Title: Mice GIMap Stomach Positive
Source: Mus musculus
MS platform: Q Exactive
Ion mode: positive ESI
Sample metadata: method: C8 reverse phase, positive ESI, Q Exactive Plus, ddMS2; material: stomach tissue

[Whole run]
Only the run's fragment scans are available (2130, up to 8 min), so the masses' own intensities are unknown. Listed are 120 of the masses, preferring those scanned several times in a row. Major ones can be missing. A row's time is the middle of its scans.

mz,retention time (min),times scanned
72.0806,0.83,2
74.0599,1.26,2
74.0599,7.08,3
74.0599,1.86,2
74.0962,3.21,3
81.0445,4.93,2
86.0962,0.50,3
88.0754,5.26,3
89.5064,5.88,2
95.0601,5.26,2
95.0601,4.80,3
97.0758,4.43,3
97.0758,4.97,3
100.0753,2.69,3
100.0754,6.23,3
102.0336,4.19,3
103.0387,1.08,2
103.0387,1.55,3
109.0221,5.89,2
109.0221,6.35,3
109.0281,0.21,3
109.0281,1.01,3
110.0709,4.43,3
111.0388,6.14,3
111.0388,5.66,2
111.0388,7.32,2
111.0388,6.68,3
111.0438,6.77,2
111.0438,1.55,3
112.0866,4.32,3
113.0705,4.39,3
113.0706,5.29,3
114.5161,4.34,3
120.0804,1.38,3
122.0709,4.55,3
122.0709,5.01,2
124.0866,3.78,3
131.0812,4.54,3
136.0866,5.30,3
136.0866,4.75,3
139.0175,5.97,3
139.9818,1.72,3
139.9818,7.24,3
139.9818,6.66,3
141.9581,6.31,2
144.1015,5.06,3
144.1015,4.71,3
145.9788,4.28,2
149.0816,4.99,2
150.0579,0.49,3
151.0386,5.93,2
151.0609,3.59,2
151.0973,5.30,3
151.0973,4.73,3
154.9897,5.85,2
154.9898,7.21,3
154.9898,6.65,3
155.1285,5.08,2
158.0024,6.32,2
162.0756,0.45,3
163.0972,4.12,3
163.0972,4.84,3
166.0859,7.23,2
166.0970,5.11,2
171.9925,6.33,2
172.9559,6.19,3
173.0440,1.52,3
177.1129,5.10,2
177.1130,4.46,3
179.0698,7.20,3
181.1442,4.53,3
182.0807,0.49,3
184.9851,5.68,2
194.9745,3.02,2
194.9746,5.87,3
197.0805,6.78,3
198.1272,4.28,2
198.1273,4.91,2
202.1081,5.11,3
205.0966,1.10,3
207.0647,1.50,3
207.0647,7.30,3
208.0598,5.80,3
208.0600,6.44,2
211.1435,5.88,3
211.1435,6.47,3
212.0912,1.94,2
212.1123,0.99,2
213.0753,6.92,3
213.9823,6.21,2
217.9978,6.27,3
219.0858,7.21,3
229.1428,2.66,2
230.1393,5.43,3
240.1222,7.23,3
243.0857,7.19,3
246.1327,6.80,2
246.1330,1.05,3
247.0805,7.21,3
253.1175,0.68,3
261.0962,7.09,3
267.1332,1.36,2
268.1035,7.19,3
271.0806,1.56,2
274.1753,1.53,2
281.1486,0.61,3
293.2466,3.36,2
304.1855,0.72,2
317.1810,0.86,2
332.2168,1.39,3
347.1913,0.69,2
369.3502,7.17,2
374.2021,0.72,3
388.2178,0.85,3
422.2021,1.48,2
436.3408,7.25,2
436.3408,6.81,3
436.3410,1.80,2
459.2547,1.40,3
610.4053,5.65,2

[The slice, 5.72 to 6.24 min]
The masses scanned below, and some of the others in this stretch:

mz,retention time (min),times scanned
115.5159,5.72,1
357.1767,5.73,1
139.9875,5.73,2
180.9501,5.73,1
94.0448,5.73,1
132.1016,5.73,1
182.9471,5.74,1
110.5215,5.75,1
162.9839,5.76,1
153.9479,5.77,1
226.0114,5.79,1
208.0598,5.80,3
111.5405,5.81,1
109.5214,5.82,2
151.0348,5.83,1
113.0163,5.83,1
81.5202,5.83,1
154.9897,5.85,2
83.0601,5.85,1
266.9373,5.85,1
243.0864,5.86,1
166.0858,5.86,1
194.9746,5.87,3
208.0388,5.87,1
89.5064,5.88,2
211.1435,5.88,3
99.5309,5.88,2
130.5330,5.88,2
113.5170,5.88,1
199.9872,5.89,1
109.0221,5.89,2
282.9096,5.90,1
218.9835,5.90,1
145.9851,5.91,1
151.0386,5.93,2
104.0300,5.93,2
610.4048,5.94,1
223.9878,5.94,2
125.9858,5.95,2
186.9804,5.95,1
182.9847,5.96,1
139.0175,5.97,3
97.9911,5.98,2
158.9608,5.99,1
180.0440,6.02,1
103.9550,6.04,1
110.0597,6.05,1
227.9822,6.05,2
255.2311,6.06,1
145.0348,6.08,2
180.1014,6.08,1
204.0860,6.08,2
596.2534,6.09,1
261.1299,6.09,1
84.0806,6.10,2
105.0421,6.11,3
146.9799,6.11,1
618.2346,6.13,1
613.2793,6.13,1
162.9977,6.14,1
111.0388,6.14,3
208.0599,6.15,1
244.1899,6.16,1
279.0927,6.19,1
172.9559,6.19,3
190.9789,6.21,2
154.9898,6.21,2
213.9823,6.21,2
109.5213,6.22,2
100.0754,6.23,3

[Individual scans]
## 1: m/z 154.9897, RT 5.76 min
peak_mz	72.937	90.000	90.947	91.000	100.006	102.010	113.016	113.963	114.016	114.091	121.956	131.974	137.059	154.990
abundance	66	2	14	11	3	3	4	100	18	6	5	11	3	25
Reads as inorganic or metal-containing ion. Estimated probability 0.80.

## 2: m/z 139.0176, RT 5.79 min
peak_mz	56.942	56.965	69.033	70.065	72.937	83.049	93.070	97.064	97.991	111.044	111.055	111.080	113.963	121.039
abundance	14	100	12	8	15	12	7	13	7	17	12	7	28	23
Probably not a sample metabolite as such: calcium adduct ion, CaC4H7N2O+. This scan alone may not settle the call. Estimated probability 0.90.

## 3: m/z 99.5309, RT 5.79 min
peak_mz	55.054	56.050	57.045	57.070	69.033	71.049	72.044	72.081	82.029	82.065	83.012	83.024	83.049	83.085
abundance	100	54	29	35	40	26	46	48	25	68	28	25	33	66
No formula scored well. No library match.

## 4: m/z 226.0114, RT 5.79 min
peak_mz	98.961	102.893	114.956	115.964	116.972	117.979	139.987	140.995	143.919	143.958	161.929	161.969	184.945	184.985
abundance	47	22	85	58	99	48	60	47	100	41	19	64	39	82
Reads as inorganic or metal-containing ion. Estimated probability 0.80.

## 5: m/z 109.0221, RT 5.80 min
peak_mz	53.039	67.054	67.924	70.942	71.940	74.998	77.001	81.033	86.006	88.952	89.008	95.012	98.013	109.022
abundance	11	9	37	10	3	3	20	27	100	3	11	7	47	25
No formula scored well. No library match.

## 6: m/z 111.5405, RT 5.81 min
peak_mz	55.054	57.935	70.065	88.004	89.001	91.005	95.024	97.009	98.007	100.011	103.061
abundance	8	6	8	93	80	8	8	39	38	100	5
No formula scored well. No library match.

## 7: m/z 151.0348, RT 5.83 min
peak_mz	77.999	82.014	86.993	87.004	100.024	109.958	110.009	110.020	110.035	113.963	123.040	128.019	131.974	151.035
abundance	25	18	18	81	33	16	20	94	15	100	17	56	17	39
Probably not a sample metabolite as such: magnesium adduct ion, MgC5H7N2O2+. This scan alone may not settle the call. Estimated probability 0.78.

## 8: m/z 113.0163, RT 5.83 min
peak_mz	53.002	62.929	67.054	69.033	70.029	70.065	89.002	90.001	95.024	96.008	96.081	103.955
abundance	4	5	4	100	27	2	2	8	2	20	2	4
No formula scored well. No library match.

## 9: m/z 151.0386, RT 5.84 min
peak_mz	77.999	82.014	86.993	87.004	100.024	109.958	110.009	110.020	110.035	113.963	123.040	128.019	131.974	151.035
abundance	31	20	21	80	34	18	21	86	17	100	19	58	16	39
Ion formula probably C8H7O3+. Possibly formed in the source. Much of the strong signal is not assigned to this ion.

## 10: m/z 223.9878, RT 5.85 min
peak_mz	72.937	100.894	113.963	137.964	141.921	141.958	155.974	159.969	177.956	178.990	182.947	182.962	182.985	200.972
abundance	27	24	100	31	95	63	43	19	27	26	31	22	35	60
Reads as inorganic or metal-containing ion. Estimated probability 0.80.

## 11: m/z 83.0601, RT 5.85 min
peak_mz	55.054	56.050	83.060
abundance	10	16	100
Ion C4H7N2+, likely [M+H]+ of C4H6N2; structure open. Estimated probability 0.93.
Peak formulas, by exact mass: 83.060 = C4H7N2+ (precursor) | 56.050 = C3H6N+ (loss of HCN)
Structure candidates for C4H6N2 [M+H]+, most likely first: Fomepizole, Cc1cn[nH]c1 25% | 4-methylimidazole, Cc1cnc[nH]1 5% | N-methylpyrazole, Cn1cccn1 4% | 5-methyl-1H-pyrazole, Cc1ccn[nH]1 3% | 1-Methylimidazole, Cn1ccnc1 3% | something else 60%

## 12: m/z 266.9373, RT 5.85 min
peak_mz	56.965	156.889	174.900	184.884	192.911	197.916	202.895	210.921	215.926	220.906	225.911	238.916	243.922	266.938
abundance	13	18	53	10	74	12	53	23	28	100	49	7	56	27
Reads as inorganic or metal-containing ion. Estimated probability 0.80.

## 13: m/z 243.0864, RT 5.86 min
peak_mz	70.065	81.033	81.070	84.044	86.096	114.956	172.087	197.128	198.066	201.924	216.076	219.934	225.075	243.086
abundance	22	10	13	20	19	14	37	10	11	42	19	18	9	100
Precursor loses HCN to 216.076, CH3NO to 198.066, C6H10O5 to 81.033. Small ions: 172.087 C10H10N3+, 84.044 C4H6NO+, 81.070 C6H9+, 81.033 C5H5O+, 70.065 C4H8N+. Commonly read as 84.044 (glutamate or glutamine fragment), 70.065 (proline immonium), though other structures fit. No formula scored well. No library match.

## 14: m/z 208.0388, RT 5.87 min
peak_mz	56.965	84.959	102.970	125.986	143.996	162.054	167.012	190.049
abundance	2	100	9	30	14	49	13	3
Probably not a sample metabolite as such: calcium adduct ion, CaC7H10N3O2+. Estimated probability 0.67.

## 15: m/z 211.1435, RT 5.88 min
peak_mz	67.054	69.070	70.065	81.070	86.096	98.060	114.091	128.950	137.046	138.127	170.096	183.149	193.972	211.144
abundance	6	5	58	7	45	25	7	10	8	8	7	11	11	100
[M+H]+ of C11H18N2O2; probably Cyclo(proline-leucine), CC(C)CC1NC(=O)C2CCCN2C1=O or a near isomer. Estimated probability 0.83.
Peak formulas, by exact mass: 211.144 = C11H19N2O2+ (precursor) | 183.149 = C10H19N2O+ (loss of CO) | 138.127 = C9H16N+ (loss of C2H3NO2) | 114.091 = C6H12NO+ (loss of C5H7NO) | 98.060 = C5H8NO+ | 86.096 = C5H12N+ | 81.070 = C6H9+ | 70.065 = C4H8N+ | 69.070 = C5H9+ | 67.054 = C5H7+
Structure candidates for C11H18N2O2 [M+H]+, most likely first: Cyclo(proline-leucine), CC(C)CC1NC(=O)C2CCCN2C1=O 47% | something else 53%

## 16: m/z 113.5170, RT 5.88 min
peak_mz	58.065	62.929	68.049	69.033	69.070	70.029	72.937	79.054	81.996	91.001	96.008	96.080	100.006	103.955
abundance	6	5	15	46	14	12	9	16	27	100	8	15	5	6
No formula scored well. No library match.

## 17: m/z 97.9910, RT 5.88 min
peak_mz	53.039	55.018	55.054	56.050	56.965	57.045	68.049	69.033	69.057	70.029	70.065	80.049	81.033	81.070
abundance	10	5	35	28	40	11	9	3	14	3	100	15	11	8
No formula scored well. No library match.

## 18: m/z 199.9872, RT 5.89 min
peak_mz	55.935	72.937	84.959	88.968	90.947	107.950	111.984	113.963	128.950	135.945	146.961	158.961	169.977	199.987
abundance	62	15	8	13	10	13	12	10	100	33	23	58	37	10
Reads as inorganic or metal-containing ion. Estimated probability 0.80.

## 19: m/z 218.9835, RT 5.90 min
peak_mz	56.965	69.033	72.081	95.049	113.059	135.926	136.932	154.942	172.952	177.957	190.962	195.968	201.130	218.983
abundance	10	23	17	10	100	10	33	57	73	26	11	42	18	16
No formula scored well. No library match.

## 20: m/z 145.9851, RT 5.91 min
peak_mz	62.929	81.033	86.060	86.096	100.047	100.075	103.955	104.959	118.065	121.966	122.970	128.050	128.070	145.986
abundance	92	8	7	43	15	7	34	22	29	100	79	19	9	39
Reads as inorganic or metal-containing ion. Estimated probability 0.80.

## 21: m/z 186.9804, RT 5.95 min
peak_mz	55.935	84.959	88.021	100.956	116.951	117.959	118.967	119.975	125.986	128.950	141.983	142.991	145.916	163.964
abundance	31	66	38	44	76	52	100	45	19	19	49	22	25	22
Reads as inorganic or metal-containing ion. Estimated probability 0.80.

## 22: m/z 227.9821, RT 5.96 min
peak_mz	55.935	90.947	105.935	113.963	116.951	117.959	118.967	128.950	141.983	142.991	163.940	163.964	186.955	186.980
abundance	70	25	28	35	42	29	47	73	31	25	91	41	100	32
Reads as inorganic or metal-containing ion. Estimated probability 0.80.

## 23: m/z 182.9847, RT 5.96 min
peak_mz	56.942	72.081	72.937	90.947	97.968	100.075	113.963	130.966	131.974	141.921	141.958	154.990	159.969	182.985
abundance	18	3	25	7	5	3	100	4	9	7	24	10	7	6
Reads as inorganic or metal-containing ion. Estimated probability 0.80.

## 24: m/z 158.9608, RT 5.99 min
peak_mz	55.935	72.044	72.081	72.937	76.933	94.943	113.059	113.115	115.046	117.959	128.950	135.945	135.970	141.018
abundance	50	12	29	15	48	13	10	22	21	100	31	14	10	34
Reads as inorganic or metal-containing ion. Estimated probability 0.80.

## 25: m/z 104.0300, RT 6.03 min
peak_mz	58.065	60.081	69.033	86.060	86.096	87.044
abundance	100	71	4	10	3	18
No formula scored well. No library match.

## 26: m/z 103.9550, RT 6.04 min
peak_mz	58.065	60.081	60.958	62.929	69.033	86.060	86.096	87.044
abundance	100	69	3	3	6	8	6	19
No formula scored well. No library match.

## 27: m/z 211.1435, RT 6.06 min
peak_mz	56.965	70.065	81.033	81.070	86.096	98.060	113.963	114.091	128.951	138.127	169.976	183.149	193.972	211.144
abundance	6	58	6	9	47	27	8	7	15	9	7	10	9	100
Ion C11H19N2O2+, likely [M+H]+ of C11H18N2O2; structure open. Estimated probability 0.90.
Peak formulas, by exact mass: 211.144 = C11H19N2O2+ (precursor) | 183.149 = C10H19N2O+ (loss of CO) | 138.127 = C9H16N+ (loss of C2H3NO2) | 114.091 = C6H12NO+ (loss of C5H7NO) | 98.060 = C5H8NO+ | 86.096 = C5H12N+ | 81.070 = C6H9+ | 81.033 = C5H5O+ | 70.065 = C4H8N+
Structure candidates for C11H18N2O2 [M+H]+, most likely first: Cyclo(proline-leucine), CC(C)CC1NC(=O)C2CCCN2C1=O 11% | something else 89%

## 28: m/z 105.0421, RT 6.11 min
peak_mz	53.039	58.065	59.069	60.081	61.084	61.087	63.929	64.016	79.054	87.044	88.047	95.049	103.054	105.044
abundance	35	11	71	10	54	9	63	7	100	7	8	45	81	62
Composition C4H6N2Na+; not identified further. Another ion of the same compound would help confirm this.

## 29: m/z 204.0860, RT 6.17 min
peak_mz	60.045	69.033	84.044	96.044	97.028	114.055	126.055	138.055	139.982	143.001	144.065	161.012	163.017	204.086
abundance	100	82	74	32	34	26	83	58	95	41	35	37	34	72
Composition C8H14NO5+; not identified further. Estimated probability 1.00.
Peak formulas, by exact mass: 204.086 = C8H14NO5+ (precursor) | 144.065 = C6H10NO3+ (loss of C2H4O2) | 138.055 = C7H8NO2+ | 126.055 = C6H8NO2+ (loss of C2H6O3) | 114.055 = C5H8NO2+ (loss of C3H6O3) | 97.028 = C5H5O2+ | 96.044 = C5H6NO+ | 84.044 = C4H6NO+ | 69.033 = C4H5O+ | 60.045 = C2H6NO+

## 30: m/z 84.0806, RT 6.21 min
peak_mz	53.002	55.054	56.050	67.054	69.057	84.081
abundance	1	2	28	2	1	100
Composition C5H10N+; not identified further. Estimated probability 1.00.
Peak formulas, by exact mass: 84.081 = C5H10N+ (precursor) | 67.054 = C5H7+ (loss of NH3) | 56.050 = C3H6N+ (loss of C2H4) | 55.054 = C4H7+ (loss of CH3N)

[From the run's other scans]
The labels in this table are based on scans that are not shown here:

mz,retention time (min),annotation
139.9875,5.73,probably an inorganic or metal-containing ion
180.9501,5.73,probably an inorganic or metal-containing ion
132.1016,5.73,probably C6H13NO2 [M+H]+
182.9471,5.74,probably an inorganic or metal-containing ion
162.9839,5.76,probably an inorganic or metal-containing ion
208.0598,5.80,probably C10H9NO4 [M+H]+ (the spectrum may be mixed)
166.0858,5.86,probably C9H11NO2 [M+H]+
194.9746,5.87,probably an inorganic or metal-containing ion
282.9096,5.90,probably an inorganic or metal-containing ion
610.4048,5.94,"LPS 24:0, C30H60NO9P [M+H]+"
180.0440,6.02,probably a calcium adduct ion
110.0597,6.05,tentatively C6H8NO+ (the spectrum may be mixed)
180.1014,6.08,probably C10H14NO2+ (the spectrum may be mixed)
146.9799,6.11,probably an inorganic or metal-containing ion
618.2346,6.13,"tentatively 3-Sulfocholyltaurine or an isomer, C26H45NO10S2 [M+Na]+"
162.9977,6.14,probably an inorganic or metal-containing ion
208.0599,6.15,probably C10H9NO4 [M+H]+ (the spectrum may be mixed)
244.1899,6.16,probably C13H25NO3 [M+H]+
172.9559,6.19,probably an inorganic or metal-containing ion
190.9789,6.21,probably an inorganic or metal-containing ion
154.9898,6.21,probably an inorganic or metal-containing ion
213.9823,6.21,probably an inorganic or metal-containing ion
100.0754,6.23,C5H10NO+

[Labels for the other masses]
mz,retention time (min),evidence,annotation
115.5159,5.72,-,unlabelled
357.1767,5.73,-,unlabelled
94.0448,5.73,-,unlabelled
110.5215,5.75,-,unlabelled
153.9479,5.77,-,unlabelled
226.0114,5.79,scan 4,probably an inorganic or metal-containing ion
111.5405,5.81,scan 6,unlabelled
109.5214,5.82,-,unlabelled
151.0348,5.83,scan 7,probably a magnesium adduct ion
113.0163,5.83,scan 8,unlabelled
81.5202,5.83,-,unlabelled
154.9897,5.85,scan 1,probably an inorganic or metal-containing ion
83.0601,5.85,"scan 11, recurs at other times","probably C4H6N2 [M+H]+ (perhaps background, or a peak's tail)"
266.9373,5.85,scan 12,probably an inorganic or metal-containing ion
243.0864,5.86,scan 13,unlabelled
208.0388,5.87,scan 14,probably a calcium adduct ion
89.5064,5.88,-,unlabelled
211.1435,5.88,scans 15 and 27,"likely Cyclo(proline-leucine) or an isomer, C11H18N2O2 [M+H]+"
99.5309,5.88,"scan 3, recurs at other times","unlabelled (perhaps background, or a peak's tail)"
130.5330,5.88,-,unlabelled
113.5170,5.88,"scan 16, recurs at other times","unlabelled (perhaps background, or a peak's tail)"
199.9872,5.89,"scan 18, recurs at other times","probably an inorganic or metal-containing ion (perhaps background, or a peak's tail)"
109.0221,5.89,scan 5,unlabelled
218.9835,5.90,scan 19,unlabelled
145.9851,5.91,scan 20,probably an inorganic or metal-containing ion
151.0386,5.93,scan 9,tentatively C8H7O3+ (the spectrum may be mixed)
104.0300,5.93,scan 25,unlabelled
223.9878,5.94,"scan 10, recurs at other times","probably an inorganic or metal-containing ion (perhaps background, or a peak's tail)"
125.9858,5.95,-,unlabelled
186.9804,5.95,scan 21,probably an inorganic or metal-containing ion
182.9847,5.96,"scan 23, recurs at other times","probably an inorganic or metal-containing ion (perhaps background, or a peak's tail)"
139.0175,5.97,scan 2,probably a calcium adduct ion
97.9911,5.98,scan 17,unlabelled
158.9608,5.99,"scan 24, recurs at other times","probably an inorganic or metal-containing ion (perhaps background, or a peak's tail)"
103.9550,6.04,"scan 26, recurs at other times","unlabelled (perhaps background, or a peak's tail)"
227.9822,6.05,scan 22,probably an inorganic or metal-containing ion
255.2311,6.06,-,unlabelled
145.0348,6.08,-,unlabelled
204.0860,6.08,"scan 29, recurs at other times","C8H14NO5+ (perhaps background, or a peak's tail)"
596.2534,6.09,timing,probably [M+H]+ of the molecule that gives 618.2346 (tentatively 3-Sulfocholyltaurine or an isomer)
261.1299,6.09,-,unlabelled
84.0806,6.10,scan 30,C5H10N+
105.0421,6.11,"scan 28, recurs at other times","probably C4H6N2Na+ (perhaps background, or a peak's tail)"
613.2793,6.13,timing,probably [M+NH4]+ of the molecule that gives 618.2346 (tentatively 3-Sulfocholyltaurine or an isomer)
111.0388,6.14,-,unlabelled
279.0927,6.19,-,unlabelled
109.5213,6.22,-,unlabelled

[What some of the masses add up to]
- At 6.13 min, 3 masses probably come from one molecule, tentatively 3-Sulfocholyltaurine or an isomer (C26H45NO10S2): 618.2346 [M+Na]+, 596.2534 [M+H]+ and 613.2793 [M+NH4]+.